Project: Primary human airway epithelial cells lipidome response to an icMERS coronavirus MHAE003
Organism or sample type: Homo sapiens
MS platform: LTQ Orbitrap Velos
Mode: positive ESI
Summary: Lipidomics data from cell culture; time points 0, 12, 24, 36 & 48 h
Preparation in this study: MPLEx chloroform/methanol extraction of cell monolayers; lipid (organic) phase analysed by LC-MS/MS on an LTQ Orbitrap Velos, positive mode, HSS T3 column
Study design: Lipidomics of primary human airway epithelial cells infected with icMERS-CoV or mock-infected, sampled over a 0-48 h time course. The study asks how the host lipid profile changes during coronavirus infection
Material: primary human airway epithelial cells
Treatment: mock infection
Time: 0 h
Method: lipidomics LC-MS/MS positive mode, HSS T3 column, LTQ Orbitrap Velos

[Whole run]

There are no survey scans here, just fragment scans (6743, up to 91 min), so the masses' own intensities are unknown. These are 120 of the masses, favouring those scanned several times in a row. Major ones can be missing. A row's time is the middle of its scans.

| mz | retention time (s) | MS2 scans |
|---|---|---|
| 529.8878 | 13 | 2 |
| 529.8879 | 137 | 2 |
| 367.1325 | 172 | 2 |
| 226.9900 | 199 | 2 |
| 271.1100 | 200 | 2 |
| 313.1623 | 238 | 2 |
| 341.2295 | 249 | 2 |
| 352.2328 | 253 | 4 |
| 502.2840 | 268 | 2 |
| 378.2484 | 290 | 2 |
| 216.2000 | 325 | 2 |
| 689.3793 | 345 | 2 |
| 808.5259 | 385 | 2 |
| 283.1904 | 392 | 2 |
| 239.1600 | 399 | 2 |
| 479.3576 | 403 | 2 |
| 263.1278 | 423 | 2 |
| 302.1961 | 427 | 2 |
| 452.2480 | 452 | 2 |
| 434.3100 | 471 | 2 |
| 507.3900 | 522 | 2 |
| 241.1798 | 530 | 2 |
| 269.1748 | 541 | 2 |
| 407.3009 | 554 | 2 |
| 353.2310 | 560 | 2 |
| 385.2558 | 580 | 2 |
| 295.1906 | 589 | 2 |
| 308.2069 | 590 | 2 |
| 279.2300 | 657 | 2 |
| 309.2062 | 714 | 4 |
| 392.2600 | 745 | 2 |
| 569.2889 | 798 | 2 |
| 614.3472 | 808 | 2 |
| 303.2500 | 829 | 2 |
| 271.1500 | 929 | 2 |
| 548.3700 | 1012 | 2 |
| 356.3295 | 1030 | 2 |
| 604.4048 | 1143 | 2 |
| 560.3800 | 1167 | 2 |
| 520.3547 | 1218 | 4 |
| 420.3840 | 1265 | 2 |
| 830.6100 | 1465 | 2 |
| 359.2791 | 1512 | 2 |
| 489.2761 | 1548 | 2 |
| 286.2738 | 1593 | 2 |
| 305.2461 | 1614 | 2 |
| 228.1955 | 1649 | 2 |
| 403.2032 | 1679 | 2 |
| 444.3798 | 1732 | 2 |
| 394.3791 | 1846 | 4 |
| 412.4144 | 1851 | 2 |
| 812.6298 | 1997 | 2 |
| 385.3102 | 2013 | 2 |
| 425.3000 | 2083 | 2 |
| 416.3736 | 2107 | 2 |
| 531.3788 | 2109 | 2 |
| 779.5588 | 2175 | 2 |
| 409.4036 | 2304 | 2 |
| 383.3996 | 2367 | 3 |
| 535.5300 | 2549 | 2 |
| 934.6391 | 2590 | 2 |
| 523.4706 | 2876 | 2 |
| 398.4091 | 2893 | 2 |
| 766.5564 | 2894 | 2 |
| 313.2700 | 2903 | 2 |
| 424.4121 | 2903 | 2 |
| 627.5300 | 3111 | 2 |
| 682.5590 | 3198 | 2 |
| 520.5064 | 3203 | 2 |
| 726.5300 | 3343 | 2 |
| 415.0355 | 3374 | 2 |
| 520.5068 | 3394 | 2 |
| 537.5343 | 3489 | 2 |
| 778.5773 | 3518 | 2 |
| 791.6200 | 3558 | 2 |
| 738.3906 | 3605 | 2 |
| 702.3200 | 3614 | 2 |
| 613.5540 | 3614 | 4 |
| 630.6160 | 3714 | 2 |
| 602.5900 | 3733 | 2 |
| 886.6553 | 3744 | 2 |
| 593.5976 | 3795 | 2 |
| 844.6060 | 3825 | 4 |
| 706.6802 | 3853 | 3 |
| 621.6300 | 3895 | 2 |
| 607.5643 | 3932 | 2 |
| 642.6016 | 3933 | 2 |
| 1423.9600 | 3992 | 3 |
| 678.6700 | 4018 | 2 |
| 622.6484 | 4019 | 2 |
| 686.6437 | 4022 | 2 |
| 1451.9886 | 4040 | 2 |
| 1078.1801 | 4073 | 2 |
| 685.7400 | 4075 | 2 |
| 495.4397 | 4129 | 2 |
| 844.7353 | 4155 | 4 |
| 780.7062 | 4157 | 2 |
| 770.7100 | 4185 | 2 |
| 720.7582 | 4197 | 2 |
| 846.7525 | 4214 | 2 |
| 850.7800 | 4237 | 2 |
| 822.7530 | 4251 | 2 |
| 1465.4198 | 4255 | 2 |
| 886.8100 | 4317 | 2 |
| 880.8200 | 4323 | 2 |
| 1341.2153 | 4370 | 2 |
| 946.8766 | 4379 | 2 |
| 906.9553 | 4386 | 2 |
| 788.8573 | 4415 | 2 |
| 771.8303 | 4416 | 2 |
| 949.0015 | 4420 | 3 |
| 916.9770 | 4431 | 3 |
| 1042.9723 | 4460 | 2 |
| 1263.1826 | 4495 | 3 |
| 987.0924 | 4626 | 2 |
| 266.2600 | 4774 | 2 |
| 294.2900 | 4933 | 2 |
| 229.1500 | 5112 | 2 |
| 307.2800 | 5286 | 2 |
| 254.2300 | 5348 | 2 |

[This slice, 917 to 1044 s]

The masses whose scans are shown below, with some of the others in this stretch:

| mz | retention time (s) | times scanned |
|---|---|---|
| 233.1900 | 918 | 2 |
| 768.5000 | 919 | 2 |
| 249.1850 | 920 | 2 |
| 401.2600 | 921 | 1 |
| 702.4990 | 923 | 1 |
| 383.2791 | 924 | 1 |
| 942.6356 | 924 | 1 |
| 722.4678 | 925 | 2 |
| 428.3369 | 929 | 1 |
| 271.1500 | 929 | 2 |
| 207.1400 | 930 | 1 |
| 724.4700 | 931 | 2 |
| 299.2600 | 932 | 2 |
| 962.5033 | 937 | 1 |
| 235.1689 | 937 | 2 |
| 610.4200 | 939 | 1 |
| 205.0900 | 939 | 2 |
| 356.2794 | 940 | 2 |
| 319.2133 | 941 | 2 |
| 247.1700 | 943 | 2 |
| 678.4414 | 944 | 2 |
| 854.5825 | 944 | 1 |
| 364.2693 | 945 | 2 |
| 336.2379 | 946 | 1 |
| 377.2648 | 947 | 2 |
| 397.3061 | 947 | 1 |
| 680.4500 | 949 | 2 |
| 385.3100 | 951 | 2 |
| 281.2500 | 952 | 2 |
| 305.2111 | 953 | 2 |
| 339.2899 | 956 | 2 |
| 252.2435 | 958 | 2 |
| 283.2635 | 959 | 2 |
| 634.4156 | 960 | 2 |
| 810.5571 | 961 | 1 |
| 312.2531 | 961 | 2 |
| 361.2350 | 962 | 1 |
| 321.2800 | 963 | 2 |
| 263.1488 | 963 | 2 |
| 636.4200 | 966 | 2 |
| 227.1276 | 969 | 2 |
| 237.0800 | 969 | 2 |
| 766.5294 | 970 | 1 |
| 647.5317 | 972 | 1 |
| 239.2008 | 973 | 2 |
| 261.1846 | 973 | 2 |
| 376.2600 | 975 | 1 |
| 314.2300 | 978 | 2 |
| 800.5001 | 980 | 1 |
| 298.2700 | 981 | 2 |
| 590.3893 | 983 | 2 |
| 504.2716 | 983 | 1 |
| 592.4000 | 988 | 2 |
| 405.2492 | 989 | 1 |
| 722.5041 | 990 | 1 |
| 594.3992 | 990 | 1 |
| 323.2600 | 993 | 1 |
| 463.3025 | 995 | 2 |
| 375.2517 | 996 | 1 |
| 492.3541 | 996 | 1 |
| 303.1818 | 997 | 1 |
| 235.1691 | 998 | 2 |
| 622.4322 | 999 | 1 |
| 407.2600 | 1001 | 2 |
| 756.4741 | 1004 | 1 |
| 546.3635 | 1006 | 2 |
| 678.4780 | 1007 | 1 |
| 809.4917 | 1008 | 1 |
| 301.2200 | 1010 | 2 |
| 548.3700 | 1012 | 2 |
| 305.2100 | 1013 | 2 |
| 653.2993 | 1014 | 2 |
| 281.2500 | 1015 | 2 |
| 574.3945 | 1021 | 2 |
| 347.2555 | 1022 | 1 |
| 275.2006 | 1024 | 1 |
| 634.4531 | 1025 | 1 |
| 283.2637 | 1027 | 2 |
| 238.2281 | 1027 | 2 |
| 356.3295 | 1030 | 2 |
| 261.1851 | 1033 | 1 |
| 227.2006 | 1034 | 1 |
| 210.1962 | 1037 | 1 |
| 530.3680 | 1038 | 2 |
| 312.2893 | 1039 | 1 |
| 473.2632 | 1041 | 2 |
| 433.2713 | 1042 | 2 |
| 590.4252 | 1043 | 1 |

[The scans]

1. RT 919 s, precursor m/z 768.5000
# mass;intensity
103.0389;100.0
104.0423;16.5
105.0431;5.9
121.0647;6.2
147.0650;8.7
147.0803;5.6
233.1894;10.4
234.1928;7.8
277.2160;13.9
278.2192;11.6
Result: Likely formula C38H68O14 ([M+NH4]+, ion C38H72NO14+). What was isolated is the M+2 isotope of that ion.

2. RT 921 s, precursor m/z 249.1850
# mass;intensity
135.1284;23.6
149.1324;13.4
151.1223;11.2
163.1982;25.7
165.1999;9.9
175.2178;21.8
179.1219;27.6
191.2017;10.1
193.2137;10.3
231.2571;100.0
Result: Composition C16H25O2+; not identified further. This scan alone may not settle the call. Some main peaks are unassigned, so the spectrum may be mixed.

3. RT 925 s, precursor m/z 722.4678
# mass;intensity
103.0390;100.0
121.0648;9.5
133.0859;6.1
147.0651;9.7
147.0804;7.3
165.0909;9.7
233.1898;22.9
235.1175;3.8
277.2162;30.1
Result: Tentatively CC(C)(C)CC(C)(C)c1ccc(OCCOCCOCCOCCOCCOCCOCCOCCOCCOCCOCC(=O)O)cc1 (C36H64O13, [M+NH4]+).
Peaks: m/z 103.0390 C4H7O3+; m/z 121.0648 C8H9O+; m/z 133.0859 C6H13O3+; m/z 147.0651 C6H11O4+; m/z 147.0804 C10H11O+; m/z 165.0909 C10H13O2+; m/z 233.1898 C16H25O+; m/z 277.2162 C18H29O2+
Candidates for C36H64O13 [M+NH4]+, with the chance of each: 0.54 CC(C)(C)CC(C)(C)c1ccc(OCCOCCOCCOCCOCCOCCOCCOCCOCCOCCOCC(=O)O)cc1; 0.14 CCCCCCCCc1ccc(OCCOCCOCCOCCOCCOCCOCCOCCOCCOCCOCC(=O)O)cc1; 0.32 none of these

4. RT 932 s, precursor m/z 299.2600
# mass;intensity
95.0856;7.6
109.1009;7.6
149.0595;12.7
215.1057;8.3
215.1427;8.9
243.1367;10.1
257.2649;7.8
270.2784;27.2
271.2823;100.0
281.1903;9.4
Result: Small ions: 95.0856 C7H11+. No confident formula. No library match.

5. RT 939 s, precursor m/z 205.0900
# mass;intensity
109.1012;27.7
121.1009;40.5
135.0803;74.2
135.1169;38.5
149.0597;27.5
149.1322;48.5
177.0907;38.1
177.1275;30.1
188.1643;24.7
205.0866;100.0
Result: Small ions: 109.1012 C8H13+. No confident formula. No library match.

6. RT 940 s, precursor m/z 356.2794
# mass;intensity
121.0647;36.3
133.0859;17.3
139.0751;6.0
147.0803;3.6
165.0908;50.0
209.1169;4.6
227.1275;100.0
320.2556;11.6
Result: Tentatively CC(C)(C)CC(C)(C)c1ccc(OCCOCCOCCO)cc1 (C20H34O4, [M+NH4]+). Class: Benzene and substituted derivatives.
Peaks: m/z 121.0647 C8H9O+; m/z 139.0751 C8H11O2+; m/z 165.0908 C10H13O2+; m/z 227.1275 C12H19O4+
Candidates for C20H34O4 [M+NH4]+, with the chance of each: 0.65 CC(C)(C)CC(C)(C)c1ccc(OCCOCCOCCO)cc1; 0.06 CCCCCC(C)(C)c1ccc(OCCOCCOCCO)cc1; 0.29 none of these

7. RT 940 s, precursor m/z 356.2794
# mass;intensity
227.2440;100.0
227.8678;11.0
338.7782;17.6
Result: Ion formula probably C20H38NO4+.

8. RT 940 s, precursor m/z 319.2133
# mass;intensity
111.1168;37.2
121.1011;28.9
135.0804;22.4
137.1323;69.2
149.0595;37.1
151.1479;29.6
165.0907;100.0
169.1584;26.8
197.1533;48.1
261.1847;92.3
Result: Small ions: 151.1479 C11H19+, 137.1323 C10H17+, 121.1011 C9H13+, 111.1168 C8H15+. No confident formula. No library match.

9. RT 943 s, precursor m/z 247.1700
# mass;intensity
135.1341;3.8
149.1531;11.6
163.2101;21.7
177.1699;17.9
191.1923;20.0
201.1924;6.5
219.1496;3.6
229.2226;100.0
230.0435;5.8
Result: Composition C16H23O2+; not identified further. This scan alone may not settle the call. Some main peaks are unassigned, so the spectrum may be mixed.

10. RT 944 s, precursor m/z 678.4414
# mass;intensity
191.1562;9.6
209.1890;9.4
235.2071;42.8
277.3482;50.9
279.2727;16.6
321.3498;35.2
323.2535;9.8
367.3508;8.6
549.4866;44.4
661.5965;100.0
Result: Composition C34H64NO12+; not identified further. This scan alone may not settle the call. Some main peaks are unassigned, so the spectrum may be mixed.

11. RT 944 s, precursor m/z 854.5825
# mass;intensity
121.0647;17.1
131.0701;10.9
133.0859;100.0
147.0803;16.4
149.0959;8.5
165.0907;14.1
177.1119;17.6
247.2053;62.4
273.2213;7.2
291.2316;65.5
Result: [M+NH4]+ of C43H80O15; a weak lead is CCCCCCCCCc1ccc(OCCOCCOCCOCCOCCOCCOCCOCCOCCOCCOCCOCCOCCOCCO)cc1 or something close to it. Class: Phenol ethers.
Peaks: m/z 121.0647 C8H9O+; m/z 131.0701 C6H11O3+; m/z 133.0859 C6H13O3+; m/z 147.0803 C10H11O+; m/z 149.0959 C10H13O+; m/z 165.0907 C10H13O2+; m/z 177.1119 C8H17O4+; m/z 247.2053 C17H27O+; m/z 273.2213 C19H29O+; m/z 291.2316 C19H31O2+
Candidates for C43H80O15 [M+NH4]+, with the chance of each: 0.23 CCCCCCCCCc1ccc(OCCOCCOCCOCCOCCOCCOCCOCCOCCOCCOCCOCCOCCOCCO)cc1; 0.04 CCC(C)CCC(CC)c1ccc(OCCOCCOCCOCCOCCOCCOCCOCCOCCOCCOCCOCCOCCOCCO)cc1; 0.03 CCCCCCC(C)(C)c1ccc(OCCOCCOCCOCCOCCOCCOCCOCCOCCOCCOCCOCCOCCOCCO)cc1; 0.70 none of these

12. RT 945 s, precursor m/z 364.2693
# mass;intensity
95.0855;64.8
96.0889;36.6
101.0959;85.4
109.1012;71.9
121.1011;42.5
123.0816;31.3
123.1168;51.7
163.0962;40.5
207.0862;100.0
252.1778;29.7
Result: Small ions: 123.1168 C9H15+, 121.1011 C9H13+, 109.1012 C8H13+, 95.0855 C7H11+. Formula candidates: C18H38NO6+, score 0.43. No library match.

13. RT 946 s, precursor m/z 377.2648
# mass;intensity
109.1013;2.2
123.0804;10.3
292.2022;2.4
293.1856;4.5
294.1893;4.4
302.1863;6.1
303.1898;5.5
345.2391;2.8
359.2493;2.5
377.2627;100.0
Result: Neutral losses: CH4O to 345.2391. Small ions: 109.1013 C8H13+. No confident formula. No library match.

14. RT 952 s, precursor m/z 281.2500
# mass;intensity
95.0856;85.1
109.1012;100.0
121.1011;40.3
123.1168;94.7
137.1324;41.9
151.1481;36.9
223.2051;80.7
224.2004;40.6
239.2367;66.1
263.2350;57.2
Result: No confident formula. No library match.

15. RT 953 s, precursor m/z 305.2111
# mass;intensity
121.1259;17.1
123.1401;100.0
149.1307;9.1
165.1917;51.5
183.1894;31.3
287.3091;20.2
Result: Composition C19H29O3+; not identified further. This scan alone may not settle the call. Some main peaks are unassigned, so the spectrum may be mixed.

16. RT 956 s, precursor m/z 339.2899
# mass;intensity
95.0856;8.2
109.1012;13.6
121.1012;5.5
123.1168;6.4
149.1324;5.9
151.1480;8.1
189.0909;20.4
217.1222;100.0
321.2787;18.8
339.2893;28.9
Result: Composition C21H39O3+; not identified further. Some main peaks are unassigned, so the spectrum may be mixed.

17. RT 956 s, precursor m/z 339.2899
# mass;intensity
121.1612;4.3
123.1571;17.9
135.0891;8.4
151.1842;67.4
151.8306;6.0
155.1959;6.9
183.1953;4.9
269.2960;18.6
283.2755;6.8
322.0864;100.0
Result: Composition C21H39O3+; not identified further. This scan alone may not settle the call. Some main peaks are unassigned, so the spectrum may be mixed.

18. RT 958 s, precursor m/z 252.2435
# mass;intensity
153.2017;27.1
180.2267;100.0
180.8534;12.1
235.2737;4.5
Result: Composition C15H30N3+; not identified further. This scan alone may not settle the call. Some main peaks are unassigned, so the spectrum may be mixed.

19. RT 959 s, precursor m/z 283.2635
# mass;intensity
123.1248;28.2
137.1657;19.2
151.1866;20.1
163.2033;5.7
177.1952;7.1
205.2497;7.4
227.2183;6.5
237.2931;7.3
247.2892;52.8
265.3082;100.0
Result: Composition C18H35O2+; not identified further. This scan alone may not settle the call. Some main peaks are unassigned, so the spectrum may be mixed.

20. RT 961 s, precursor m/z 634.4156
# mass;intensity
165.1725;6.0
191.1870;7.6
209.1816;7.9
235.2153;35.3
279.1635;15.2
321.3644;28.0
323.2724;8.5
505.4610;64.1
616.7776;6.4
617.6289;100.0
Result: Composition C32H60NO11+; not identified further. This scan alone may not settle the call. Some main peaks are unassigned, so the spectrum may be mixed.

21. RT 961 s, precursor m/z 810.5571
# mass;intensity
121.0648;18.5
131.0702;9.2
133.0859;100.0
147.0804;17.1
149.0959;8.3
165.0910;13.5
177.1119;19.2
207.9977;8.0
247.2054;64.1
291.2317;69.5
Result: [M+NH4]+ of C41H76O14; a weak lead is CCCCCCCCCc1ccc(OCCOCCOCCOCCOCCOCCOCCOCCOCCOCCOCCOCCOCCO)cc1 or something close to it. Class: Phenol ethers.
Peaks: m/z 121.0648 C8H9O+; m/z 131.0702 C6H11O3+; m/z 133.0859 C6H13O3+; m/z 147.0804 C10H11O+; m/z 149.0959 C10H13O+; m/z 165.0910 C10H13O2+; m/z 177.1119 C8H17O4+; m/z 247.2054 C17H27O+; m/z 291.2317 C19H31O2+
Candidates for C41H76O14 [M+NH4]+, with the chance of each: 0.38 CCCCCCCCCc1ccc(OCCOCCOCCOCCOCCOCCOCCOCCOCCOCCOCCOCCOCCO)cc1; 0.06 CCC(C)CCC(CC)c1ccc(OCCOCCOCCOCCOCCOCCOCCOCCOCCOCCOCCOCCOCCO)cc1; 0.05 CCCCCCC(C)(C)c1ccc(OCCOCCOCCOCCOCCOCCOCCOCCOCCOCCOCCOCCOCCO)cc1; 0.04 CCCCCC(C)(CC)c1ccc(OCCOCCOCCOCCOCCOCCOCCOCCOCCOCCOCCOCCOCCO)cc1; 0.47 none of these

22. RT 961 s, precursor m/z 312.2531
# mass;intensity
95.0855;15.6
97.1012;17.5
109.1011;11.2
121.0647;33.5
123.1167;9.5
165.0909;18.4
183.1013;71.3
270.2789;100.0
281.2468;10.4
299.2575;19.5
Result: Small ions: 123.1167 C9H15+, 109.1011 C8H13+, 97.1012 C7H13+, 95.0855 C7H11+. No confident formula. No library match.

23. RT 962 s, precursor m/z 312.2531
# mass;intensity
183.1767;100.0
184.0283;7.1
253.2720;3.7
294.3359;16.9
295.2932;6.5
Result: Ion formula probably C18H34NO3+. This scan alone may not settle the call. Some main peaks are unassigned, so the spectrum may be mixed.

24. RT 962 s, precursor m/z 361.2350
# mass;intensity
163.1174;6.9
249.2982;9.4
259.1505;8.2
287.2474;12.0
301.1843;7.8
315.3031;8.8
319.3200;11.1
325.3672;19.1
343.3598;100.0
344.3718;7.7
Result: Ion formula probably C20H34NaO4+. This ion alone may not settle the call.

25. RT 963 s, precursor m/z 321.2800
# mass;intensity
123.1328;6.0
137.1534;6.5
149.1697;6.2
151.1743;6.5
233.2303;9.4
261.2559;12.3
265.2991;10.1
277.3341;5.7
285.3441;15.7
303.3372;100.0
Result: Composition C21H37O2+; not identified further. This scan alone may not settle the call. Some main peaks are unassigned, so the spectrum may be mixed.

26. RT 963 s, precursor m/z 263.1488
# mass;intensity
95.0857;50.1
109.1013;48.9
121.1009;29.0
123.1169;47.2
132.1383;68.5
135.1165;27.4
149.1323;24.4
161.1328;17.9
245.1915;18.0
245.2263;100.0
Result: Small ions: 132.1383 C7H18NO+, 123.1169 C9H15+, 109.1013 C8H13+, 95.0857 C7H11+. No confident formula. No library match.

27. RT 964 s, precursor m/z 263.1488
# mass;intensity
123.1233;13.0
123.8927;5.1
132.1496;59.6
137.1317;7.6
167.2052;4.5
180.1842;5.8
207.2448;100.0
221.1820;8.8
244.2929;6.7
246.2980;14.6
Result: Small ions: 132.1496 C6H18N3+. No confident formula. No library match.

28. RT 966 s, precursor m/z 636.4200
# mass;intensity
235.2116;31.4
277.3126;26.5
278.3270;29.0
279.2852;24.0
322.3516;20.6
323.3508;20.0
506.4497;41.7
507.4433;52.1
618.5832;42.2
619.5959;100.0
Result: Ion formula probably C32H60NO11+. What was isolated is the M+2 isotope of that ion.

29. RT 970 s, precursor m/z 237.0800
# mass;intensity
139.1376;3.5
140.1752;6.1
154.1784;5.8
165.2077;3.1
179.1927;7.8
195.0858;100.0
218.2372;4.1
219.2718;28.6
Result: Ion formula probably C10H13N4OS+. This scan alone may not settle the call. Some main peaks are unassigned, so the spectrum may be mixed.

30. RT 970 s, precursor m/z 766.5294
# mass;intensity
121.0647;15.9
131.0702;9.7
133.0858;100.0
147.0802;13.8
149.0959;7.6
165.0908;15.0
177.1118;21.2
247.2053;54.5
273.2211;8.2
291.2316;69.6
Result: [M+NH4]+ of C39H72O13; a weak lead is CCCCCCCCCc1ccc(OCCOCCOCCOCCOCCOCCOCCOCCOCCOCCOCCOCCO)cc1 or something close to it. Class: Phenol ethers.
Peaks: m/z 121.0647 C8H9O+; m/z 131.0702 C6H11O3+; m/z 133.0858 C6H13O3+; m/z 147.0802 C10H11O+; m/z 149.0959 C10H13O+; m/z 165.0908 C10H13O2+; m/z 177.1118 C8H17O4+; m/z 247.2053 C17H27O+; m/z 273.2211 C19H29O+; m/z 291.2316 C19H31O2+
Candidates for C39H72O13 [M+NH4]+, with the chance of each: 0.36 CCCCCCCCCc1ccc(OCCOCCOCCOCCOCCOCCOCCOCCOCCOCCOCCOCCO)cc1; 0.04 CCC(C)CCC(CC)c1ccc(OCCOCCOCCOCCOCCOCCOCCOCCOCCOCCOCCOCCO)cc1; 0.03 CCCCCCC(C)(C)c1ccc(OCCOCCOCCOCCOCCOCCOCCOCCOCCOCCOCCOCCO)cc1; 0.57 none of these

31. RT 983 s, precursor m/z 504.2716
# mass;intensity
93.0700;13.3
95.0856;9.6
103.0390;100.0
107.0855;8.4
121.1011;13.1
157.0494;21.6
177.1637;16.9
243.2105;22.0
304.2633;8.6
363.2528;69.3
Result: Ion formula probably C24H43NO8P+. Class: Glycerophospholipids.
Peaks: m/z 93.0700 C7H9+; m/z 95.0856 C7H11+; m/z 103.0390 C4H7O3+; m/z 107.0855 C8H11+; m/z 121.1011 C9H13+; m/z 157.0494 C7H9O4+; m/z 177.1637 C13H21+; m/z 243.2105 C18H27+; m/z 304.2633 C20H34NO+; m/z 363.2528 C22H35O4+

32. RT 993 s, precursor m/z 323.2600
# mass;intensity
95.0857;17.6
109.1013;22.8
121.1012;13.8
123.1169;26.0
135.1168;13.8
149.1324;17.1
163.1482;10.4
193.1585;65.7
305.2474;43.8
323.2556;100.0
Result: Ion formula probably C20H35O3+.
Peaks: m/z 95.0857 C7H11+; m/z 109.1013 C8H13+; m/z 121.1012 C9H13+; m/z 123.1169 C9H15+; m/z 135.1168 C10H15+; m/z 149.1324 C11H17+; m/z 163.1482 C12H19+; m/z 193.1585 C13H21O+; m/z 305.2474 C20H33O2+ (loss of H2O); m/z 323.2556 C20H35O3+ precursor

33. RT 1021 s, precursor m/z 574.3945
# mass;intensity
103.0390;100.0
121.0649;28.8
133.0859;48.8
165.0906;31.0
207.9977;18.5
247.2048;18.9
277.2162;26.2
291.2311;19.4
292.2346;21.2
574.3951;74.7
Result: Ion formula probably C30H56NO9+.
Peaks: m/z 103.0390 C4H7O3+; m/z 121.0649 C8H9O+; m/z 133.0859 C6H13O3+; m/z 165.0906 C10H13O2+; m/z 247.2048 C17H27O+; m/z 277.2162 C18H29O2+; m/z 291.2311 C19H31O2+; m/z 574.3951 C30H56NO9+ precursor

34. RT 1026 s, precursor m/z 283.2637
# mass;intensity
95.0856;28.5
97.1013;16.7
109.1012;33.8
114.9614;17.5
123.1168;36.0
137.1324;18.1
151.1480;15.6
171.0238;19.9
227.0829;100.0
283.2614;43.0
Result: Likely formula C18H34O2 ([M+H]+, ion C18H35O2+).
Peaks: m/z 95.0856 C7H11+; m/z 97.1013 C7H13+; m/z 109.1012 C8H13+; m/z 123.1168 C9H15+; m/z 137.1324 C10H17+; m/z 151.1480 C11H19+; m/z 283.2614 C18H35O2+ precursor

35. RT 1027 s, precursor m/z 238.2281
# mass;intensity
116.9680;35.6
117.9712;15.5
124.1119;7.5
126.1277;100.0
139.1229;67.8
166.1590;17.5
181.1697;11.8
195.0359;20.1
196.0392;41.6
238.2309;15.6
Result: Ion formula probably C14H28N3+.
Peaks: m/z 124.1119 C8H14N+; m/z 126.1277 C8H16N+; m/z 139.1229 C8H15N2+ (loss of C6H13N); m/z 166.1590 C11H20N+ (loss of C3H8N2); m/z 181.1697 C11H21N2+ (loss of C3H7N)

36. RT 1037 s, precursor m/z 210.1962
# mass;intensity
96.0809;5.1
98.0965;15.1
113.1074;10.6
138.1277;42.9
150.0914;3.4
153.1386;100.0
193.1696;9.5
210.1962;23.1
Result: Likely formula C12H23N3 ([M+H]+, ion C12H24N3+).
Peaks: m/z 96.0809 C6H10N+; m/z 98.0965 C6H12N+; m/z 113.1074 C6H13N2+ (loss of C6H11N); m/z 138.1277 C9H16N+ (loss of C3H8N2); m/z 153.1386 C9H17N2+ (loss of C3H7N); m/z 193.1696 C12H21N2+ (loss of NH3); m/z 210.1962 C12H24N3+ precursor

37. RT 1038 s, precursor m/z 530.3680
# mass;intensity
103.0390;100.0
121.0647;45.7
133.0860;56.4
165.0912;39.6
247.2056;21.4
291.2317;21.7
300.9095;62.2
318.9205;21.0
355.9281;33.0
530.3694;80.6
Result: Ion formula probably C28H52NO8+.
Peaks: m/z 103.0390 C4H7O3+; m/z 121.0647 C8H9O+; m/z 165.0912 C10H13O2+; m/z 247.2056 C17H27O+; m/z 291.2317 C19H31O2+; m/z 530.3694 C28H52NO8+ precursor

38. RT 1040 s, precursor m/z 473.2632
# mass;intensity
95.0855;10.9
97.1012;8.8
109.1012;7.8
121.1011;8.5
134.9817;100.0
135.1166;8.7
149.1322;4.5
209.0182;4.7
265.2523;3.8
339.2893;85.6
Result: [M+Na]+ of C22H43O7P; a weak lead is CCCCCCCCC=CCCCCCCCC(=O)OCC(O)COP(=O)(O)OC or something close to it. Class: Glycerophospholipids.
Peaks: m/z 95.0855 C7H11+; m/z 97.1012 C7H13+; m/z 109.1012 C8H13+; m/z 121.1011 C9H13+; m/z 134.9817 CH5NaO4P+; m/z 135.1166 C10H15+; m/z 149.1322 C11H17+; m/z 209.0182 C4H11NaO6P+; m/z 339.2893 C21H39O3+
Candidates for C22H43O7P [M+Na]+, with the chance of each: 0.22 CCCCCCCCC=CCCCCCCCC(=O)OCC(O)COP(=O)(O)OC; 0.16 CCCCCCCCC=CCCCCCCCC(=O)OC(CO)COP(=O)(O)OC; 0.62 none of these

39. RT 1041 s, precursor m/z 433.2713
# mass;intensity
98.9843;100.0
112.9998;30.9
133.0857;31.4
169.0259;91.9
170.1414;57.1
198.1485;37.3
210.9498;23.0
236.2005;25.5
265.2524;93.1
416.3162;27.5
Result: No confident formula. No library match.

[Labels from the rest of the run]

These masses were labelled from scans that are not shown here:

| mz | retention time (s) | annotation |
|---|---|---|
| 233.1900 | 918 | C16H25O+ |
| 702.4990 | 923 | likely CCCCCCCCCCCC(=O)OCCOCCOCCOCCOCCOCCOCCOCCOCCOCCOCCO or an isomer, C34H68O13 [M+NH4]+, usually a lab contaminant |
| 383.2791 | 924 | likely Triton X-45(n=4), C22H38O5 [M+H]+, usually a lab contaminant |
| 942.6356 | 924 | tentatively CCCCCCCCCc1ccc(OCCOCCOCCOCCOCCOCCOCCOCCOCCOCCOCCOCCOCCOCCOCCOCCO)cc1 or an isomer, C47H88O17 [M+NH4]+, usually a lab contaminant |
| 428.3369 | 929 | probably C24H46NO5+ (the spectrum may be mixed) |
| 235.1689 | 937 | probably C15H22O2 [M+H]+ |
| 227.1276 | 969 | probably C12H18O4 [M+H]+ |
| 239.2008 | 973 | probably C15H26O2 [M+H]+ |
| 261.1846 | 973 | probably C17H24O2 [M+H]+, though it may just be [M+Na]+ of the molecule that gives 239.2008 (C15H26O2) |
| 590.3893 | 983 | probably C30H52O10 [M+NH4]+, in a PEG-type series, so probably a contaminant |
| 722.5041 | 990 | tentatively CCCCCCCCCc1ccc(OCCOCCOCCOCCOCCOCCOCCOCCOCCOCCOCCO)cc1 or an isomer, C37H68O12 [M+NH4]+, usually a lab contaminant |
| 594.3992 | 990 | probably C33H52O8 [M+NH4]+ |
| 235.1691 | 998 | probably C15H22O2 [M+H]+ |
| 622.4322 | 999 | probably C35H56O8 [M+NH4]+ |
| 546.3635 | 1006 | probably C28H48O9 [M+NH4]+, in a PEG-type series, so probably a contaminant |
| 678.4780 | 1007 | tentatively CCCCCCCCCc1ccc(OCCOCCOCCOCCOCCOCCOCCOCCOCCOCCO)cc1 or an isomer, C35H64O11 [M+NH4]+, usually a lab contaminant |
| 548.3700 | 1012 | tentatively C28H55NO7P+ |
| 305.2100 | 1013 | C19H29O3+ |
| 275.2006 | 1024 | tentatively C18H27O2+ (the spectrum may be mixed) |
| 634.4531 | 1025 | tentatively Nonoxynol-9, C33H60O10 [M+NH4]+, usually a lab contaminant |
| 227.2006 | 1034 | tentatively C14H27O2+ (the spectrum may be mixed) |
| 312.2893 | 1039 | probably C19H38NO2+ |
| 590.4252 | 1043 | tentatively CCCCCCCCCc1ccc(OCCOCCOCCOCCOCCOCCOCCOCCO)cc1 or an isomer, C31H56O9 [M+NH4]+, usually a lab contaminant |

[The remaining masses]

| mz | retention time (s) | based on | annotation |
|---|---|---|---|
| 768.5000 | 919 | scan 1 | perhaps an isotope peak of C38H72NO14+ |
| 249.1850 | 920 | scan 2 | probably C16H25O2+ (the spectrum may be mixed) |
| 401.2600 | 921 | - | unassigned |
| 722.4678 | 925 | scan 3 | tentatively CC(C)(C)CC(C)(C)c1ccc(OCCOCCOCCOCCOCCOCCOCCOCCOCCOCCOCC(=O)O)cc1, C36H64O13 [M+NH4]+, usually a lab contaminant |
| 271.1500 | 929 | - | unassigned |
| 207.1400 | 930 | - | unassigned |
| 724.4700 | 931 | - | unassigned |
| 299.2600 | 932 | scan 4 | unassigned |
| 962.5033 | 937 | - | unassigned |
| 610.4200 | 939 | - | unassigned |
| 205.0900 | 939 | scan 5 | unassigned |
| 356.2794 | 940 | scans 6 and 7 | tentatively CC(C)(C)CC(C)(C)c1ccc(OCCOCCOCCO)cc1, C20H34O4 [M+NH4]+, usually a lab contaminant |
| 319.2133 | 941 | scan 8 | unassigned |
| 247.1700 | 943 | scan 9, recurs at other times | probably C16H23O2+ (the spectrum may be mixed) (perhaps background, or a peak's tail) |
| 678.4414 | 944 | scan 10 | probably C34H64NO12+ (the spectrum may be mixed), in a PEG-type series, so probably a contaminant |
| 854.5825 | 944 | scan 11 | tentatively CCCCCCCCCc1ccc(OCCOCCOCCOCCOCCOCCOCCOCCOCCOCCOCCOCCOCCOCCO)cc1 or an isomer, C43H80O15 [M+NH4]+, usually a lab contaminant |
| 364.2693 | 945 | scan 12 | unassigned |
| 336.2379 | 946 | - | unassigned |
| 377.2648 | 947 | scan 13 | unassigned |
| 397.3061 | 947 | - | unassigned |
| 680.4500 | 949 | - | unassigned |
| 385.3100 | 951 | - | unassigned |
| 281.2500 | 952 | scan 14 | unassigned |
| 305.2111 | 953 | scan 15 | probably C19H29O3+ (the spectrum may be mixed) |
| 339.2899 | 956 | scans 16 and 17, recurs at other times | probably C21H39O3+ (the spectrum may be mixed) (perhaps background, or a peak's tail) |
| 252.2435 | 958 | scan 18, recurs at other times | probably C15H30N3+ (the spectrum may be mixed) (perhaps background, or a peak's tail) |
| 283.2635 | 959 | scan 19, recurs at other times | probably C18H35O2+ (the spectrum may be mixed) (perhaps background, or a peak's tail) |
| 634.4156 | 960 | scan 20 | probably C32H60NO11+ (the spectrum may be mixed), in a PEG-type series, so probably a contaminant |
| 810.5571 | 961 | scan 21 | tentatively CCCCCCCCCc1ccc(OCCOCCOCCOCCOCCOCCOCCOCCOCCOCCOCCOCCOCCO)cc1 or an isomer, C41H76O14 [M+NH4]+, usually a lab contaminant |
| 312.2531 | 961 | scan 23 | tentatively C18H34NO3+ (the spectrum may be mixed) |
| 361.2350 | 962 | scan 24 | tentatively C20H34NaO4+ |
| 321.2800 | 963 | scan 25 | probably C21H37O2+ (the spectrum may be mixed) |
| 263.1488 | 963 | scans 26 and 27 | unassigned |
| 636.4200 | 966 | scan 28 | perhaps an isotope peak of C32H60NO11+ |
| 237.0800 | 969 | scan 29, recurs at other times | tentatively C10H13N4OS+ (the spectrum may be mixed) (perhaps background, or a peak's tail) |
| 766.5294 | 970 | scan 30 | tentatively CCCCCCCCCc1ccc(OCCOCCOCCOCCOCCOCCOCCOCCOCCOCCOCCOCCO)cc1 or an isomer, C39H72O13 [M+NH4]+, usually a lab contaminant |
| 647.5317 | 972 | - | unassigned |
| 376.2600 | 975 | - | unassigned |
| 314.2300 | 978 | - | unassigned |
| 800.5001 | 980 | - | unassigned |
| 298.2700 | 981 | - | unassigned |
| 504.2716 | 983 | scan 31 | tentatively C24H43NO8P+ |
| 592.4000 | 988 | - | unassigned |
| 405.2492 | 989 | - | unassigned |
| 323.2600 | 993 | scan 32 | tentatively C20H35O3+ |
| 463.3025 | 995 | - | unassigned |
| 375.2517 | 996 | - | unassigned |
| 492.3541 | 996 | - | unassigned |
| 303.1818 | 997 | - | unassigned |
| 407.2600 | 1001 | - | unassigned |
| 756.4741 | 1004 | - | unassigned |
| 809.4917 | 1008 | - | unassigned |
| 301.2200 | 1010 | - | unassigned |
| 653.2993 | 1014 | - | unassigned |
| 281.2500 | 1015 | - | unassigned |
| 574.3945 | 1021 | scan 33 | tentatively C30H56NO9+ |
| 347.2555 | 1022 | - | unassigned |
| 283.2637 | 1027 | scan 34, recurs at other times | probably C18H34O2 [M+H]+ (perhaps background, or a peak's tail) |
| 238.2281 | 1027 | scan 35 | tentatively C14H28N3+ |
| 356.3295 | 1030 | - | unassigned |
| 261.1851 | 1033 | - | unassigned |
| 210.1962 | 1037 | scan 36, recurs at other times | probably C12H23N3 [M+H]+ (perhaps background, or a peak's tail) |
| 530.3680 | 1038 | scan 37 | tentatively C28H52NO8+ |
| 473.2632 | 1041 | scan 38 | tentatively CCCCCCCCC=CCCCCCCCC(=O)OCC(O)COP(=O)(O)OC or an isomer, C22H43O7P [M+Na]+ |
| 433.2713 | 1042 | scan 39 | unassigned |